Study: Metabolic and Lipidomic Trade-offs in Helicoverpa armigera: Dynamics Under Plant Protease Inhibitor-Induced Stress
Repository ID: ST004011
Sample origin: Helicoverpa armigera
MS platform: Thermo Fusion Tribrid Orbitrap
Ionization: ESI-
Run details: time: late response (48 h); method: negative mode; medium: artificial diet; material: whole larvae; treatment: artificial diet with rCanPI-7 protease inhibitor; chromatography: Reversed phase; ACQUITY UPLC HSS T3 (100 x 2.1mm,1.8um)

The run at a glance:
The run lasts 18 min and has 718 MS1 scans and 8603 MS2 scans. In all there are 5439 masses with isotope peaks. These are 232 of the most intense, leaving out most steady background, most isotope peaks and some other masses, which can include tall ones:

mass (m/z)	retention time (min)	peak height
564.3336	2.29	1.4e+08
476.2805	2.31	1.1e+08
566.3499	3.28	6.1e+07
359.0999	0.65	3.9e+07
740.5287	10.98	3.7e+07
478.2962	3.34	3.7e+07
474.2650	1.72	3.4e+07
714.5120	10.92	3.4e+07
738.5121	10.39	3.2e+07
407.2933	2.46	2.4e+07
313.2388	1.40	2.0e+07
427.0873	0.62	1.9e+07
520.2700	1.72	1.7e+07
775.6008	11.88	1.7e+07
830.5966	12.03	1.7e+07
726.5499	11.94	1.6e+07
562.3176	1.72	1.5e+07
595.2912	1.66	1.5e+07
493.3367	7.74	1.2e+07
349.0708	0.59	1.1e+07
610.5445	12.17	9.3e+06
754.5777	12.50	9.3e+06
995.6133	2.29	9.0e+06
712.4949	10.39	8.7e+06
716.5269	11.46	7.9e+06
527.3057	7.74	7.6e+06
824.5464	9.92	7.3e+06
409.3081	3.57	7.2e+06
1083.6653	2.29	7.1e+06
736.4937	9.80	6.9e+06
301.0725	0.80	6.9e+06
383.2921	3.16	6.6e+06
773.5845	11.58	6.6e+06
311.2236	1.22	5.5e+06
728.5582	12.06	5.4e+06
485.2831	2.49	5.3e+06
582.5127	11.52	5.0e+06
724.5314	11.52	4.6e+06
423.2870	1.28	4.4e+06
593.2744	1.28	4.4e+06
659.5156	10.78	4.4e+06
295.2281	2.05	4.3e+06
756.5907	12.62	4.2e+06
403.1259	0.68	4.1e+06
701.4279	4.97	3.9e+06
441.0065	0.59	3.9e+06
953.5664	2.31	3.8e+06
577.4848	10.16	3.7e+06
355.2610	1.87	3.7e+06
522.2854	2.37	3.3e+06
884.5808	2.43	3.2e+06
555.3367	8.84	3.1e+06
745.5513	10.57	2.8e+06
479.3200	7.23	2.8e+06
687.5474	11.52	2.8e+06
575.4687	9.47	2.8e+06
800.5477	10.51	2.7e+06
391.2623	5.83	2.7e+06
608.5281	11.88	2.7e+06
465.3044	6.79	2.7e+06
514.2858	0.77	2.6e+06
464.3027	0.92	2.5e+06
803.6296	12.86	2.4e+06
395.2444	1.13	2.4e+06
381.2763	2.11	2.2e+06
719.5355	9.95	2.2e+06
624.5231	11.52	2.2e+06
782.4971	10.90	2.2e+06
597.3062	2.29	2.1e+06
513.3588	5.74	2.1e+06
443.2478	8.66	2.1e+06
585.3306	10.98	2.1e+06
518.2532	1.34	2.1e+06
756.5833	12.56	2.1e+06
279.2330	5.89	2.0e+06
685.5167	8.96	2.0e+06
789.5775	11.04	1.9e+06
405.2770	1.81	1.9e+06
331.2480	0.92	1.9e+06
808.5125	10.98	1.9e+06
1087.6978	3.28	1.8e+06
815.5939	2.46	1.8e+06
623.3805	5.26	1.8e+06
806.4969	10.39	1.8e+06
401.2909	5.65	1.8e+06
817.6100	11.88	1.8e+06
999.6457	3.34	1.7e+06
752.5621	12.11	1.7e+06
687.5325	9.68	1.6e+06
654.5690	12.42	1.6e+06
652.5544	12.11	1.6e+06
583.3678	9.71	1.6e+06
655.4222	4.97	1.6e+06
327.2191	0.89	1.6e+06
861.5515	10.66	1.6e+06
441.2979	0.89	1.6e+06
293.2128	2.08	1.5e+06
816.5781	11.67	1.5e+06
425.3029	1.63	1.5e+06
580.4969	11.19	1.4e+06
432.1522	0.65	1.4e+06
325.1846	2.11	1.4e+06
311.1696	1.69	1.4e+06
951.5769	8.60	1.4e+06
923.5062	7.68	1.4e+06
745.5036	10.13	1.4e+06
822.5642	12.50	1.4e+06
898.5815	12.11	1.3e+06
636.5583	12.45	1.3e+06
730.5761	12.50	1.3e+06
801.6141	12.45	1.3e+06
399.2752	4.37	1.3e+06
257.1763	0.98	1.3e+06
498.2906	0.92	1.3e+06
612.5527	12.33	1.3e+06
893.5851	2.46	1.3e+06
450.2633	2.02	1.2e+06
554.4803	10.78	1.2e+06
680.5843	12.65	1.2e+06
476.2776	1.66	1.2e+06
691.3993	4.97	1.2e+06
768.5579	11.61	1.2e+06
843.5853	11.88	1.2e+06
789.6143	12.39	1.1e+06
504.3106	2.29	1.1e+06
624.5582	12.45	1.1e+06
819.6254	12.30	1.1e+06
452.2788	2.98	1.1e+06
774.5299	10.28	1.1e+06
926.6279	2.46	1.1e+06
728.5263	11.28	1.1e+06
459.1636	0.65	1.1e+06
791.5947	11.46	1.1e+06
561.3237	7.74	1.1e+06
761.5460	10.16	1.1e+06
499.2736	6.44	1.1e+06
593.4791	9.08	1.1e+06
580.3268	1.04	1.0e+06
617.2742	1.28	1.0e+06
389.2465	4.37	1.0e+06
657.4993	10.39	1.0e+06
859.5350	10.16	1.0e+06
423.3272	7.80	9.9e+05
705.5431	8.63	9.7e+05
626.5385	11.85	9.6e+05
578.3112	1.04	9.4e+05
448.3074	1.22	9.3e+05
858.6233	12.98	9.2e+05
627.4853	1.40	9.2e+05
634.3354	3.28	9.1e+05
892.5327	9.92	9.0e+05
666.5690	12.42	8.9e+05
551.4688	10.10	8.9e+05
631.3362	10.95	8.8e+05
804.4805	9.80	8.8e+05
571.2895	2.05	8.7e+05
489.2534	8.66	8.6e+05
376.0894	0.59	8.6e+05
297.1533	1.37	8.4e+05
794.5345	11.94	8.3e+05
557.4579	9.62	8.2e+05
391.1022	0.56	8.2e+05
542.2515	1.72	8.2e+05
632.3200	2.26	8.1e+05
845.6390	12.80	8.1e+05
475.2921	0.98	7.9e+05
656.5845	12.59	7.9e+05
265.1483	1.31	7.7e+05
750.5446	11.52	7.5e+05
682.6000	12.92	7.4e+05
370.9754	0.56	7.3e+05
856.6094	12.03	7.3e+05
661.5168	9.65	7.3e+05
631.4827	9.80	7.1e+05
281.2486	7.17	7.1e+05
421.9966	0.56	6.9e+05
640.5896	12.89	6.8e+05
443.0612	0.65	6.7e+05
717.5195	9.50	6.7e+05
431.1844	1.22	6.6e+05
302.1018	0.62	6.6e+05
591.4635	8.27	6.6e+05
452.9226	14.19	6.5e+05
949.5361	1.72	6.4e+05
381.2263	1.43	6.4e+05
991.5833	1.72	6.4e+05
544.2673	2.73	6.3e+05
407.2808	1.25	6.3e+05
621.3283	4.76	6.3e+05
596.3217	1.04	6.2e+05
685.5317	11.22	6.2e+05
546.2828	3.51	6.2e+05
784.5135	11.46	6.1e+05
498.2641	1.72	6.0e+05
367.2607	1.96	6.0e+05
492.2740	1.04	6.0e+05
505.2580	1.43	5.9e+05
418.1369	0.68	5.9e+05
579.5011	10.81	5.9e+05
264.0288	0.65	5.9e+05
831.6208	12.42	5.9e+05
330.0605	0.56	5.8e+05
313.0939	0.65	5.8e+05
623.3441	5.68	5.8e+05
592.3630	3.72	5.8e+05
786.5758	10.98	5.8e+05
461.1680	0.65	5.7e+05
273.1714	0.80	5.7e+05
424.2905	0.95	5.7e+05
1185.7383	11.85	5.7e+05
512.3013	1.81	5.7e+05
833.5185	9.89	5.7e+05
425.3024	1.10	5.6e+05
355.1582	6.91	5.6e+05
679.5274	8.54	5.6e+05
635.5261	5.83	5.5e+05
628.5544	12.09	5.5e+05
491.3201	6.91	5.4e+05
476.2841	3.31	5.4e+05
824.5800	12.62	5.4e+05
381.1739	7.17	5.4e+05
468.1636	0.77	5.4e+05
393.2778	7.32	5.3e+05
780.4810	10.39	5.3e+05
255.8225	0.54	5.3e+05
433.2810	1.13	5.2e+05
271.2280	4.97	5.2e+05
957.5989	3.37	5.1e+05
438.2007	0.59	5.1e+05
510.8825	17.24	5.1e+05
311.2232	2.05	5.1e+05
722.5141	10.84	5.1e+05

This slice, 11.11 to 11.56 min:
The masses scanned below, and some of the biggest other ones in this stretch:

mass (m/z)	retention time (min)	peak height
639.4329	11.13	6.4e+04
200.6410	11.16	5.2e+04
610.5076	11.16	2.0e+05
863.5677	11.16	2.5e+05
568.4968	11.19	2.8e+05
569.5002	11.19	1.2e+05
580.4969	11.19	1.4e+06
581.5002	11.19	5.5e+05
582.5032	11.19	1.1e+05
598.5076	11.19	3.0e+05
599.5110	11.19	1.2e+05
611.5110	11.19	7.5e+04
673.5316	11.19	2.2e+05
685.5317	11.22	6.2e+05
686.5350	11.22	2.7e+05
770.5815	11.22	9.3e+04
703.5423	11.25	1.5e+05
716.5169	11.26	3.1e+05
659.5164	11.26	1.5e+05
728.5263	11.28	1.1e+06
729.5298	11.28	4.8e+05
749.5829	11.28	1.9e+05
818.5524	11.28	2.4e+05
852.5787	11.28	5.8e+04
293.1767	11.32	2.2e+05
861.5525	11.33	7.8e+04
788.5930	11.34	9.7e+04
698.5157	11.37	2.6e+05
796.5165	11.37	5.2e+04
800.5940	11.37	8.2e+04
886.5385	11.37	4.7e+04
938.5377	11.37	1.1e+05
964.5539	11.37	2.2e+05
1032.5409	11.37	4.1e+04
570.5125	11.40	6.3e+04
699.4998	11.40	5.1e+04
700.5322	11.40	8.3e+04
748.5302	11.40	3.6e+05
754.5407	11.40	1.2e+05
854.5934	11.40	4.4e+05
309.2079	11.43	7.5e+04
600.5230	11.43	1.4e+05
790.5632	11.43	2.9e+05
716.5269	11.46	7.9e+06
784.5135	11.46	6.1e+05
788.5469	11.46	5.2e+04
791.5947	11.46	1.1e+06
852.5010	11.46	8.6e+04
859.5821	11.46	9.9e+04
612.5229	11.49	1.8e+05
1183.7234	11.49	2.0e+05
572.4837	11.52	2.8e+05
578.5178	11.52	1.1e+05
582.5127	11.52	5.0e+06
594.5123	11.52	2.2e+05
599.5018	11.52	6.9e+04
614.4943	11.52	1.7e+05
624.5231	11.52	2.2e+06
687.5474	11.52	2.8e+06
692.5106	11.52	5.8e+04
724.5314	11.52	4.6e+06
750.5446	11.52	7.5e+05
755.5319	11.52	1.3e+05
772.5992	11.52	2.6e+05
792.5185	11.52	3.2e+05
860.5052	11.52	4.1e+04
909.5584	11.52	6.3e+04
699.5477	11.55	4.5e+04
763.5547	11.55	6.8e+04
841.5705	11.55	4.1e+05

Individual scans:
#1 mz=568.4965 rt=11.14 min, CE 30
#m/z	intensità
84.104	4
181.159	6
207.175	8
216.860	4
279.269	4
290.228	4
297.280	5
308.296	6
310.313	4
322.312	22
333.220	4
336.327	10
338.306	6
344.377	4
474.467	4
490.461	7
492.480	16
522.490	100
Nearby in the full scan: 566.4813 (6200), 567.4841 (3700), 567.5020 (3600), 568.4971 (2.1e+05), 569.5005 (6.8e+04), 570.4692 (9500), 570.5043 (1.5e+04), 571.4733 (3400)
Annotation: The ion is C34H66NO5-. Estimated probability 0.99.
Fragment ions:
m/z 522.490 C33H64NO3- (loss of CH2O2)
m/z 492.480 C32H62NO2- (loss of C2H4O3)
m/z 490.461 C32H60NO2- (loss of C2H6O3)
m/z 474.467 C32H60NO- (loss of C2H6O4)
m/z 338.306 C21H40NO2-
m/z 336.327 C22H42NO-
m/z 322.312 C21H40NO-
m/z 308.296 C20H38NO-
m/z 297.280 C19H37O2-
m/z 207.175 C14H23O-
m/z 181.159 C12H21O-

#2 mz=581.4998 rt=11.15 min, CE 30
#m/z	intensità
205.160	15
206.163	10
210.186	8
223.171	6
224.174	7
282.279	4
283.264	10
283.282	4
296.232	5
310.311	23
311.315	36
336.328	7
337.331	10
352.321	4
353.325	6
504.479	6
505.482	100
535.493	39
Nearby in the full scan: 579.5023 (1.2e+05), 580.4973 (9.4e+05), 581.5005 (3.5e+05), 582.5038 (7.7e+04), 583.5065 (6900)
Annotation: Tentative composition C35H66NO5-. The selected precursor is its M+1 isotope peak.

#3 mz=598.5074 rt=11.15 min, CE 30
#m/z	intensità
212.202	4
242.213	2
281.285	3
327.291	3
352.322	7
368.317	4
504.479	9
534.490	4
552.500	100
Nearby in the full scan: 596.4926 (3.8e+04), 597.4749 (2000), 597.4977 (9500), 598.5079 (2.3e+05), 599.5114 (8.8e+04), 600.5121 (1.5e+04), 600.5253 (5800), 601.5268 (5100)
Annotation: The ion is C35H68NO6-. Estimated probability 0.98.
Fragment ions:
m/z 552.500 C34H66NO4- (loss of CH2O2)
m/z 534.490 C34H64NO3- (loss of CH2O2 + H2O)
m/z 504.479 C33H62NO2- (loss of C2H6O4)
m/z 352.322 C22H42NO2-
m/z 212.202 C13H26NO-

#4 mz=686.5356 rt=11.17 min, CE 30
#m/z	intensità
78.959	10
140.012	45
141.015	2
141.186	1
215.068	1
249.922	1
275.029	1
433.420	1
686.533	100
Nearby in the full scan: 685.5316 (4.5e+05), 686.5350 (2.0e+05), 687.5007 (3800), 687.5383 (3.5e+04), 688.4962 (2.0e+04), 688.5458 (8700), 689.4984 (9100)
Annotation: Likely the lipid PE-Cer 36:2;O2 (C38H75N2O6P, [M-H]-). The selected precursor is its M+1 isotope peak. Estimated probability 0.75.

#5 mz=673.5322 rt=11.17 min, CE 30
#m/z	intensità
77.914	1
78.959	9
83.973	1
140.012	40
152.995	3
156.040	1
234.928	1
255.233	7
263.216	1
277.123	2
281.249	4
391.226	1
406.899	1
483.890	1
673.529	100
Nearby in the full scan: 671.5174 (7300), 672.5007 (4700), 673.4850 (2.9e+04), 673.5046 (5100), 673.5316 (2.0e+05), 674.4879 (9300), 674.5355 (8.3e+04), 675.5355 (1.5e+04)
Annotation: A weak lead: PE-Cer 35:1;O2, C37H75N2O6P, [M-H]-. Estimated probability 0.65.
Fragment ions:
m/z 673.529 precursor
m/z 281.249 C18H33O2-
m/z 255.233 C16H31O2-
m/z 140.012 C2H7NO4P-
m/z 78.959 O3P-

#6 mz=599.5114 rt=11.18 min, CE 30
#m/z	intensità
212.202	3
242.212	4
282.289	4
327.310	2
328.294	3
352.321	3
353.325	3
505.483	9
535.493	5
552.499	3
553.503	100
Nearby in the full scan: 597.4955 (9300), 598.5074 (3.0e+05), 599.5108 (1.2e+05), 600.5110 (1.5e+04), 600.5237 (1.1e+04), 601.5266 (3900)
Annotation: The ion is C35H68NO6-. The selected precursor is its M+1 isotope peak.

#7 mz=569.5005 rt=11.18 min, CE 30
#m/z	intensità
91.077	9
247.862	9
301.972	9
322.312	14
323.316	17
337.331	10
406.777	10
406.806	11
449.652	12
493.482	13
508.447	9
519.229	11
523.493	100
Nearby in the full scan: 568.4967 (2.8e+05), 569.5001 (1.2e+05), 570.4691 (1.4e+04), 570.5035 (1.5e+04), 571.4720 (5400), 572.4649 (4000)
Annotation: The ion is C34H66NO5-. The selected precursor is its M+1 isotope peak. Estimated probability 0.96.

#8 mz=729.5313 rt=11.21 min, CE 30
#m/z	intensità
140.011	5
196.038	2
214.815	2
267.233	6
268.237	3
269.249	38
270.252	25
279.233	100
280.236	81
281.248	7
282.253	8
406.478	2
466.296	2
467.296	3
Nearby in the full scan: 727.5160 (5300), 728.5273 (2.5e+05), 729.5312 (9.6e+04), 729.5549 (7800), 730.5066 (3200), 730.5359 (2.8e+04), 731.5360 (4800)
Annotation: Tentative composition C40H75NO8P-.

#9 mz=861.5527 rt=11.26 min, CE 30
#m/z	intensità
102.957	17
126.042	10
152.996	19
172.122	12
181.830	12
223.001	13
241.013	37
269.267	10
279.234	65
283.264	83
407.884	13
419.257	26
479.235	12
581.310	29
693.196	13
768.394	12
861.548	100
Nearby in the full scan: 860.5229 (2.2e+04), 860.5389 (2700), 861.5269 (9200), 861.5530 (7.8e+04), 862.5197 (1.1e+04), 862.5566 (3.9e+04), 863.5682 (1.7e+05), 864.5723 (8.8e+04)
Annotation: Fragments are those of a phosphatidylinositol. Mass fits PI 18:0_18:2, C45H83O13P, as [M-H]-.
Fragment ions:
m/z 861.548 precursor
m/z 581.310 C27H50O11P-
m/z 283.264 C18H35O2-
m/z 279.234 C18H31O2-
m/z 241.013 C6H10O8P-
m/z 223.001 C6H8O7P-
m/z 152.996 C3H6O5P-

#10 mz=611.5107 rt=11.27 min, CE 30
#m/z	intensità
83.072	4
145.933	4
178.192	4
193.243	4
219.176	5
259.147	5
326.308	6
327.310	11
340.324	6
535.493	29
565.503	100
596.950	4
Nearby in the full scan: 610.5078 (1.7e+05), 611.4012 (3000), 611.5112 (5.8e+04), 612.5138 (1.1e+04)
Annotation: Tentative composition C36H68NO6-. The selected precursor is its M+1 isotope peak.

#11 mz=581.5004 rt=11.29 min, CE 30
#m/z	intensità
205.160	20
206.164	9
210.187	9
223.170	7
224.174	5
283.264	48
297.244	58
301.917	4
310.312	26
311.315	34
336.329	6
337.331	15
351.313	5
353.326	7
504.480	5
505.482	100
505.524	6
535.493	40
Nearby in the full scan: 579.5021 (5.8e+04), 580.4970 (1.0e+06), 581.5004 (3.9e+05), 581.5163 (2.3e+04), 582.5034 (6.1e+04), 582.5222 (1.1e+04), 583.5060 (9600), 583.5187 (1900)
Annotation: Tentative composition C35H66NO5-. The selected precursor is its M+1 isotope peak.

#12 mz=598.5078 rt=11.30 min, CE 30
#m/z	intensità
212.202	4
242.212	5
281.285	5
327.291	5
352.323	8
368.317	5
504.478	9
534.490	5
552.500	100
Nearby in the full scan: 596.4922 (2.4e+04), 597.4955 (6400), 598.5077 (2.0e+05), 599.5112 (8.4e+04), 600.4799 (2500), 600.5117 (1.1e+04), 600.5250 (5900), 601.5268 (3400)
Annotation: The ion is C35H68NO6-. Estimated probability 0.98.
Fragment ions:
m/z 552.500 C34H66NO4- (loss of CH2O2)
m/z 534.490 C34H64NO3- (loss of CH2O2 + H2O)
m/z 504.478 C33H62NO2- (loss of C2H6O4)
m/z 368.317 C22H42NO3-
m/z 352.323 C22H42NO2-
m/z 327.291 C20H39O3-
m/z 281.285 C19H37O-
m/z 242.212 C14H28NO2-
m/z 212.202 C13H26NO-

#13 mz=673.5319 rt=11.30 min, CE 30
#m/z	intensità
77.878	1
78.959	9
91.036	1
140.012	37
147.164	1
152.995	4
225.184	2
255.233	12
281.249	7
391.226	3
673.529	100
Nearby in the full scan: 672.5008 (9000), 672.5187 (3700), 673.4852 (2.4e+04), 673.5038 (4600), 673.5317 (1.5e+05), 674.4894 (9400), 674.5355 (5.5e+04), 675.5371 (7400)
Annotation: A weak lead: PE-Cer 35:1;O2, C37H75N2O6P, [M-H]-. Estimated probability 0.65.
Fragment ions:
m/z 673.529 precursor
m/z 391.226 C19H36O6P-
m/z 281.249 C18H33O2-
m/z 255.233 C16H31O2-
m/z 225.184 C14H25O2-
m/z 140.012 C2H7NO4P-
m/z 78.959 O3P-

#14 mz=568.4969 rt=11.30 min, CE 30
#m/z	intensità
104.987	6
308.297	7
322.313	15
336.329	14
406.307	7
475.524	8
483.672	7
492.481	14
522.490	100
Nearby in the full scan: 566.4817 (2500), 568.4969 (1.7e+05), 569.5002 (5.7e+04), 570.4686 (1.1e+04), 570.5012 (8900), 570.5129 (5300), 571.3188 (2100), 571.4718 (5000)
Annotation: The ion is C34H66NO5-. Estimated probability 0.99.
Fragment ions:
m/z 522.490 C33H64NO3- (loss of CH2O2)
m/z 492.481 C32H62NO2- (loss of C2H4O3)
m/z 336.329 C22H42NO-
m/z 322.313 C21H40NO-
m/z 308.297 C20H38NO-

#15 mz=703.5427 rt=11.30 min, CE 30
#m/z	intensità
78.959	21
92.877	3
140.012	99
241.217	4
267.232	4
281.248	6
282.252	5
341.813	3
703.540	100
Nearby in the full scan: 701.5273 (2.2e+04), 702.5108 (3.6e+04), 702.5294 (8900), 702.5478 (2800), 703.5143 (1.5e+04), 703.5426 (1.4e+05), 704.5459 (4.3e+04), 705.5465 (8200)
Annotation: Tentative composition C38H76N2O7P-. Another ion of the same compound would help confirm this. Estimated probability 0.61.
Fragment ions:
m/z 703.540 precursor
m/z 281.248 C18H33O2-
m/z 267.232 C17H31O2-
m/z 241.217 C15H29O2-
m/z 140.012 C2H7NO4P-
m/z 78.959 O3P-

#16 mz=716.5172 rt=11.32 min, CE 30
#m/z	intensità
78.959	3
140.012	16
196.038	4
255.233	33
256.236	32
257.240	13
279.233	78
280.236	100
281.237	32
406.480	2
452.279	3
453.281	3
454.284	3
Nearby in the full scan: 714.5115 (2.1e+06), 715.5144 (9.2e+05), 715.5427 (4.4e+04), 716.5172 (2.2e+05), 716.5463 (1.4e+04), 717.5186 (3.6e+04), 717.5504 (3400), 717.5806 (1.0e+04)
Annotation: Tentative composition C39H73NO8P-. The selected precursor is its M+2 isotope peak. Estimated probability 0.82.

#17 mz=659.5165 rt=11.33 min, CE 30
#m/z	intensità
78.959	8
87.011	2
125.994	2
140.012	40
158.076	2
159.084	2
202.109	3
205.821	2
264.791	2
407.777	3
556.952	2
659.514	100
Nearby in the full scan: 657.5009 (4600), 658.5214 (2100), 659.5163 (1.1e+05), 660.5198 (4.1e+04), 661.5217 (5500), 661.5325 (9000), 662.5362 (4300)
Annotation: The ion is C36H72N2O6P-. Estimated probability 0.94. Class: Organic phosphoric acids and derivatives.
Fragment ions:
m/z 659.514 precursor
m/z 140.012 C2H7NO4P-
m/z 78.959 O3P-

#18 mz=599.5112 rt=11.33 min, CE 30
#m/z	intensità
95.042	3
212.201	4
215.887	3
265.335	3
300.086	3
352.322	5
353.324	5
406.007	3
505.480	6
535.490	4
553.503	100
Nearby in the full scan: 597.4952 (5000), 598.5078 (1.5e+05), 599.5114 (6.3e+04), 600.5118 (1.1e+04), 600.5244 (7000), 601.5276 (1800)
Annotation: The ion is C35H68NO6-. The selected precursor is its M+1 isotope peak.

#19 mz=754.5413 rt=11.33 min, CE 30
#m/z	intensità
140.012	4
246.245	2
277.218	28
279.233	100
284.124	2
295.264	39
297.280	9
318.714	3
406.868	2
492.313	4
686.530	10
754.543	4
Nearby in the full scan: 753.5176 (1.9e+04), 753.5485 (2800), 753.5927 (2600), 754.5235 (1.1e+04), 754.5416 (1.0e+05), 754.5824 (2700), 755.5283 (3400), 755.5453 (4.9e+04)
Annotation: [M-H]- of PE 18:2_19:1, C42H78NO8P (rule-based lipid annotation). Double-bond positions are not determined.
Fragment ions:
m/z 754.543 precursor
m/z 492.313 C24H47NO7P-
m/z 297.280 C19H37O2-
m/z 295.264 C19H35O2-
m/z 279.233 C18H31O2-
m/z 277.218 C18H29O2-

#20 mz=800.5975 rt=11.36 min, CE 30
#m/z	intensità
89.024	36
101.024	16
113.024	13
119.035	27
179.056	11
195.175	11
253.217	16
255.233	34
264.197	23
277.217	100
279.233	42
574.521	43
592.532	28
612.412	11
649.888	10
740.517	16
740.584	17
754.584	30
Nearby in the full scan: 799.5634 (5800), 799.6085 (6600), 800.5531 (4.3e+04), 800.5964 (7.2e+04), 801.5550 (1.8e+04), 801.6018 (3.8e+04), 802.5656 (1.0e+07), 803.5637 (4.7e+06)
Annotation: C44H82NO11-; most likely C43H81NO9 as [M+HCOO]-. No structure assigned. Estimated probability 0.92.
Fragment ions:
m/z 754.584 C43H80NO9- (loss of CH2O2)
m/z 612.412 C33H58NO9-
m/z 592.532 C37H70NO4-
m/z 574.521 C37H68NO3-
m/z 279.233 C18H31O2-
m/z 277.217 C18H29O2-
m/z 264.197 C16H26NO2-
m/z 255.233 C16H31O2-
m/z 253.217 C16H29O2-
m/z 195.175 C13H23O-
m/z 179.056 C6H11O6-
m/z 119.035 C4H7O4-
m/z 113.024 C5H5O3-
m/z 101.024 C4H5O3-
m/z 89.024 C3H5O3-

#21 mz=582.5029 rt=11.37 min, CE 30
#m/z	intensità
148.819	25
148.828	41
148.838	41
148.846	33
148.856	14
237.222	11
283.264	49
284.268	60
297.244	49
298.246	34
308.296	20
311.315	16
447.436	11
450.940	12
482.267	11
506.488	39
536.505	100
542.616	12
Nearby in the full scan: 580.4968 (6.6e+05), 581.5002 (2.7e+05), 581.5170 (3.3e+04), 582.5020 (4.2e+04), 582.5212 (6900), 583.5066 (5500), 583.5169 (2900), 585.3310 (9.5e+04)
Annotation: Tentative composition C35H66NO5-. The selected precursor is its M+2 isotope peak.

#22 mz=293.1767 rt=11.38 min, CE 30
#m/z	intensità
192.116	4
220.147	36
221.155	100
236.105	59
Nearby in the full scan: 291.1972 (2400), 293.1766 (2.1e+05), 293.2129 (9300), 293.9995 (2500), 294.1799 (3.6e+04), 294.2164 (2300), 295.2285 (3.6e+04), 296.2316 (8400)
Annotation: C17H25O4-; most likely C17H26O4 as [M-H]-. No structure assigned. Estimated probability 0.98.
Fragment ions:
m/z 236.105 C13H16O4-•
m/z 221.155 C14H21O2- (loss of C3H4O2)
m/z 220.147 C14H20O2-•
Structure candidates for C17H26O4 [M-H]-, most likely first:
CC(C)(C)C1=CC(O)(CCC(=O)O)C=C(C(C)(C)C)C1=O: 36%
CCOC(=O)C1=CC(O)(C(C)(C)C)C(=O)C(C(C)(C)C)=C1: 4%
(3,5-ditert-butyl-4-hydroxyphenyl) 3-hydroxypropanoate, CC(C)(C)c1cc(OC(=O)CCO)cc(C(C)(C)C)c1O: 4%
none of these: 56%

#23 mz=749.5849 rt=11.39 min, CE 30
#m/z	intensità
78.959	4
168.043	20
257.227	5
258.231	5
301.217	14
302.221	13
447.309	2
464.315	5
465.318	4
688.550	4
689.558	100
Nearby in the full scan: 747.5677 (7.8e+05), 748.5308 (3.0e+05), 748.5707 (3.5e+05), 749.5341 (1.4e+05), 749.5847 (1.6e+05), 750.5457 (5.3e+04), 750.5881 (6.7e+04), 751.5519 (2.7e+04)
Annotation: Fragments are those of a sphingomyelin. Mass fits SM 34:0;O2, C39H81N2O6P, as [M+HCOO]-. Only the total of carbons and double bonds is known.
Fragment ions:
m/z 689.558 C38H78N2O6P- (loss of C2H4O2)
m/z 464.315 C23H47NO6P-
m/z 301.217 C20H29O2-
m/z 257.227 C19H29-
m/z 168.043 C4H11NO4P-
m/z 78.959 O3P-

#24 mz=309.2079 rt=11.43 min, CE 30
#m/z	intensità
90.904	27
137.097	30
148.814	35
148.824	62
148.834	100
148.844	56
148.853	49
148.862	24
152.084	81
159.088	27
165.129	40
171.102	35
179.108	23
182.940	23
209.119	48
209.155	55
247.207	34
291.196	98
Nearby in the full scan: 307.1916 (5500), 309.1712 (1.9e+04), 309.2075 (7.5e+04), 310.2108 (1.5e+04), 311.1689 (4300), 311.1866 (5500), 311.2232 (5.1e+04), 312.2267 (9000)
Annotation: The ion is C18H29O4-. Estimated probability 1.00.
Fragment ions:
m/z 291.196 C18H27O3- (loss of H2O)
m/z 247.207 C17H27O- (loss of CH2O3)
m/z 209.155 C13H21O2-
m/z 209.119 C12H17O3-
m/z 179.108 C11H15O2-
m/z 171.102 C9H15O3-
m/z 165.129 C11H17O-
m/z 152.084 C9H12O2-•
m/z 137.097 C9H13O-

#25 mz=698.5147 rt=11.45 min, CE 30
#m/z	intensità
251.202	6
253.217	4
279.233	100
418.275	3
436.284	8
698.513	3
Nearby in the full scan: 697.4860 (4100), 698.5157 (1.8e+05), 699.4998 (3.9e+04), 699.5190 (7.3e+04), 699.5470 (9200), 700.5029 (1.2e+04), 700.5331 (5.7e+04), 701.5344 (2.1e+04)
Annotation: C39H73NO7P-; most likely C39H74NO7P as [M-H]-. No structure assigned. Estimated probability 0.97.
Fragment ions:
m/z 698.513 precursor
m/z 436.284 C21H43NO6P-
m/z 279.233 C18H31O2-
m/z 251.202 C16H27O2-

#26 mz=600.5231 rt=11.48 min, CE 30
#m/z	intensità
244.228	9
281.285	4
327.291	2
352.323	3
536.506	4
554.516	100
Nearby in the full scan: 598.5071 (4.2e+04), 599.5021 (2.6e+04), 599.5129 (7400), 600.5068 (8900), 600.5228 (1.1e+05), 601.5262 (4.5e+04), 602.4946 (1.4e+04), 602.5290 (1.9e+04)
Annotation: The ion is C35H70NO6-. Estimated probability 0.99.
Fragment ions:
m/z 554.516 C34H68NO4- (loss of CH2O2)
m/z 536.506 C34H66NO3- (loss of CH2O2 + H2O)
m/z 281.285 C19H37O-
m/z 244.228 C14H30NO2-

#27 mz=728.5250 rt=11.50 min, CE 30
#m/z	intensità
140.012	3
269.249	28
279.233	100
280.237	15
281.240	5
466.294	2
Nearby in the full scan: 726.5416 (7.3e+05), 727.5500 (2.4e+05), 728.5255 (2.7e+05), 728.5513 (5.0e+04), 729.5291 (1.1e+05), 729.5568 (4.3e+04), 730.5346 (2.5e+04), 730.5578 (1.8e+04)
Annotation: Lipid: PE 17:0_18:2 (C40H76NO8P, [M-H]-).
Fragment ions:
m/z 279.233 C18H31O2-
m/z 269.249 C17H33O2-

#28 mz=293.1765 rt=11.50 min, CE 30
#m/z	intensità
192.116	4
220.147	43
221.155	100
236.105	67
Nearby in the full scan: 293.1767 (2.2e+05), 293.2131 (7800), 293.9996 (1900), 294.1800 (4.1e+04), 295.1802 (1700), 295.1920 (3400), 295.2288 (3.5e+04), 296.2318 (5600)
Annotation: C17H25O4-; most likely C17H26O4 as [M-H]-. No structure assigned. Estimated probability 0.98.
Fragment ions:
m/z 236.105 C13H16O4-•
m/z 221.155 C14H21O2- (loss of C3H4O2)
m/z 220.147 C14H20O2-•
Structure candidates for C17H26O4 [M-H]-, most likely first:
CC(C)(C)C1=CC(O)(CCC(=O)O)C=C(C(C)(C)C)C1=O: 36%
CCOC(=O)C1=CC(O)(C(C)(C)C)C(=O)C(C(C)(C)C)=C1: 4%
(3,5-ditert-butyl-4-hydroxyphenyl) 3-hydroxypropanoate, CC(C)(C)c1cc(OC(=O)CCO)cc(C(C)(C)C)c1O: 4%
none of these: 56%

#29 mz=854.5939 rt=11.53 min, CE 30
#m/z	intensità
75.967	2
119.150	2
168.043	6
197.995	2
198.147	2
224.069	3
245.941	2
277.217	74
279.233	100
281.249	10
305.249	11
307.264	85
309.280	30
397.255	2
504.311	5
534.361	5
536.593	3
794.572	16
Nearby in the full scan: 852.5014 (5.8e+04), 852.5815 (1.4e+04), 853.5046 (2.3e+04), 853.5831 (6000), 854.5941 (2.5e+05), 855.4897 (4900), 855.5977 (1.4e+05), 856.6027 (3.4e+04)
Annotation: Fragments are those of a phosphatidylcholine. Mass fits PC 38:4, C46H84NO8P, as [M+HCOO]-.
Fragment ions:
m/z 794.572 C45H81NO8P- (loss of C2H4O2)
m/z 504.311 C25H47NO7P-
m/z 309.280 C20H37O2-
m/z 307.264 C20H35O2-
m/z 305.249 C20H33O2-
m/z 281.249 C18H33O2-
m/z 279.233 C18H31O2-
m/z 277.217 C18H29O2-
m/z 168.043 C4H11NO4P-

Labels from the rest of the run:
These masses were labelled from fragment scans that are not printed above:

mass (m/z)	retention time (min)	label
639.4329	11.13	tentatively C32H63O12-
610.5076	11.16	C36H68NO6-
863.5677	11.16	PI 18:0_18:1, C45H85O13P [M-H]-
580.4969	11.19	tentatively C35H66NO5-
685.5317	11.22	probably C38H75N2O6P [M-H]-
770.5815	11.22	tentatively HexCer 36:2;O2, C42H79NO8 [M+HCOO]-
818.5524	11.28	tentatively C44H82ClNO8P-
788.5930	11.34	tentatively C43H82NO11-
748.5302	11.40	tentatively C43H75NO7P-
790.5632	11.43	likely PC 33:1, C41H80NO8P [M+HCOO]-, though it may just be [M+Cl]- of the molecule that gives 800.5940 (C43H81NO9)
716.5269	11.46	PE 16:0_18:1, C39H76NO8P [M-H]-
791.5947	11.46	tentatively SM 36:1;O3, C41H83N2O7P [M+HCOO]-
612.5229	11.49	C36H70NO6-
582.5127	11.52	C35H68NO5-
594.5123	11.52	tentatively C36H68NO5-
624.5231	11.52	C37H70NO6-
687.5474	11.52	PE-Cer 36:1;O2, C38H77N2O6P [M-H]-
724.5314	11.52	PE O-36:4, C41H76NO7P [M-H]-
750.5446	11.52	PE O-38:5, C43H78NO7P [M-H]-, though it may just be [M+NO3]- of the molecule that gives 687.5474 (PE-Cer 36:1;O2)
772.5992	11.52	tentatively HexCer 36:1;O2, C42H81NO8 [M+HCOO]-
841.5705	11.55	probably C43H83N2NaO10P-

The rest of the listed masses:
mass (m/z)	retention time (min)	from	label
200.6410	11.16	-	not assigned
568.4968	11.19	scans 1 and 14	C34H66NO5-
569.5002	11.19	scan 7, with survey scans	probably an isotope peak of 568.4968
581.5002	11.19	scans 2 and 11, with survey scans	probably an isotope peak of 580.4969
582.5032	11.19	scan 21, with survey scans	probably an isotope peak of 580.4969
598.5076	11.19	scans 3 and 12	C35H68NO6-
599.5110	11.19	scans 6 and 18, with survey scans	probably an isotope peak of 598.5076
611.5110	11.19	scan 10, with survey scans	probably an isotope peak of 610.5076
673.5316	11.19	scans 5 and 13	tentatively PE-Cer 35:1;O2, C37H75N2O6P [M-H]-
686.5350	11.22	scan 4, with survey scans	probably an isotope peak of 685.5317
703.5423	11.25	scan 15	tentatively C38H76N2O7P-
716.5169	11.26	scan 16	perhaps an isotope peak of C39H73NO8P-
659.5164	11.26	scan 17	C36H72N2O6P-
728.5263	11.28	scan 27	PE 17:0_18:2, C40H76NO8P [M-H]-
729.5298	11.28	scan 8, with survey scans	probably an isotope peak of 728.5263
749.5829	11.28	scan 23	SM 34:0;O2, C39H81N2O6P [M+HCOO]-
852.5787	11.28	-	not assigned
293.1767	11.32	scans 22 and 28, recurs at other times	probably C17H26O4 [M-H]- (perhaps background, or a peak's tail)
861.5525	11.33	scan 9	PI 18:0_18:2, C45H83O13P [M-H]-
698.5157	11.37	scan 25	probably C39H74NO7P [M-H]-
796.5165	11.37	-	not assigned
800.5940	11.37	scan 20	probably C43H81NO9 [M+HCOO]-
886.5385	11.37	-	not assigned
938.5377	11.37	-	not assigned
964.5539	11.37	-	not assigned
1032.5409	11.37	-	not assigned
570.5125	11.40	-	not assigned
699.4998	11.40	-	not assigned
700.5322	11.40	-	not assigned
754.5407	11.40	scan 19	PE 18:2_19:1, C42H78NO8P [M-H]-
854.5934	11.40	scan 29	PC 38:4, C46H84NO8P [M+HCOO]-
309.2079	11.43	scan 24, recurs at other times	C18H29O4- (perhaps background, or a peak's tail)
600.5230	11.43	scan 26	C35H70NO6-
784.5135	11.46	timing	probably [M-H+HCOONa]- of the molecule that gives 716.5269 (PE 16:0_18:1)
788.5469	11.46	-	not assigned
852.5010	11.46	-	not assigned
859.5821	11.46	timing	probably [M+HCOO+HCOONa]- of the molecule that gives 791.5947 (tentatively SM 36:1;O3)
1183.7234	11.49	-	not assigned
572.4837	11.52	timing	probably [M+Cl]- of the molecule that gives 582.5127 (C34H67NO3)
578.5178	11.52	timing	probably [M-H]- of the molecule that gives 624.5231 (C36H69NO4)
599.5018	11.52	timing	probably [M+NO3]- of the molecule that gives 582.5127 (C34H67NO3)
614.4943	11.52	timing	probably [M+Cl]- of the molecule that gives 624.5231 (C36H69NO4)
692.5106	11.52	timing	probably [M+HCOO+HCOONa]- of the molecule that gives 624.5231 (C36H69NO4)
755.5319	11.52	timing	probably [M-H+HCOONa]- of the molecule that gives 687.5474 (PE-Cer 36:1;O2)
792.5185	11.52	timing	probably [M-H+HCOONa]- of the molecule that gives 724.5314 (PE O-36:4)
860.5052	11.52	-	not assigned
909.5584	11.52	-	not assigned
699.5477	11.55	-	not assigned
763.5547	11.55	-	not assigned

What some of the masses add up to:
- At 11.46 min, 2 masses probably come from one molecule, PE 16:0_18:1 (C39H76NO8P): 716.5269 [M-H]- and 784.5135 [M-H+HCOONa]-.
- At 11.46 min, 2 masses probably come from one molecule, tentatively SM 36:1;O3 (C41H83N2O7P): 791.5947 [M+HCOO]- and 859.5821 [M+HCOO+HCOONa]-.
- At 11.52 min, 2 masses probably come from one molecule, PE O-36:4 (C41H76NO7P): 724.5314 [M-H]- and 792.5185 [M-H+HCOONa]-.
- At 11.52 min, 2 masses probably come from one molecule, PE-Cer 36:1;O2 (C38H77N2O6P): 687.5474 [M-H]- and 755.5319 [M-H+HCOONa]-.
- At 11.52 min, 3 masses probably come from one molecule, C34H67NO3: 582.5127 [M+HCOO]-, 572.4837 [M+Cl]- and 599.5018 [M+NO3]-.
- At 11.52 min, 4 masses probably come from one molecule, C36H69NO4: 624.5231 [M+HCOO]-, 578.5178 [M-H]-, 614.4943 [M+Cl]- and 692.5106 [M+HCOO+HCOONa]-.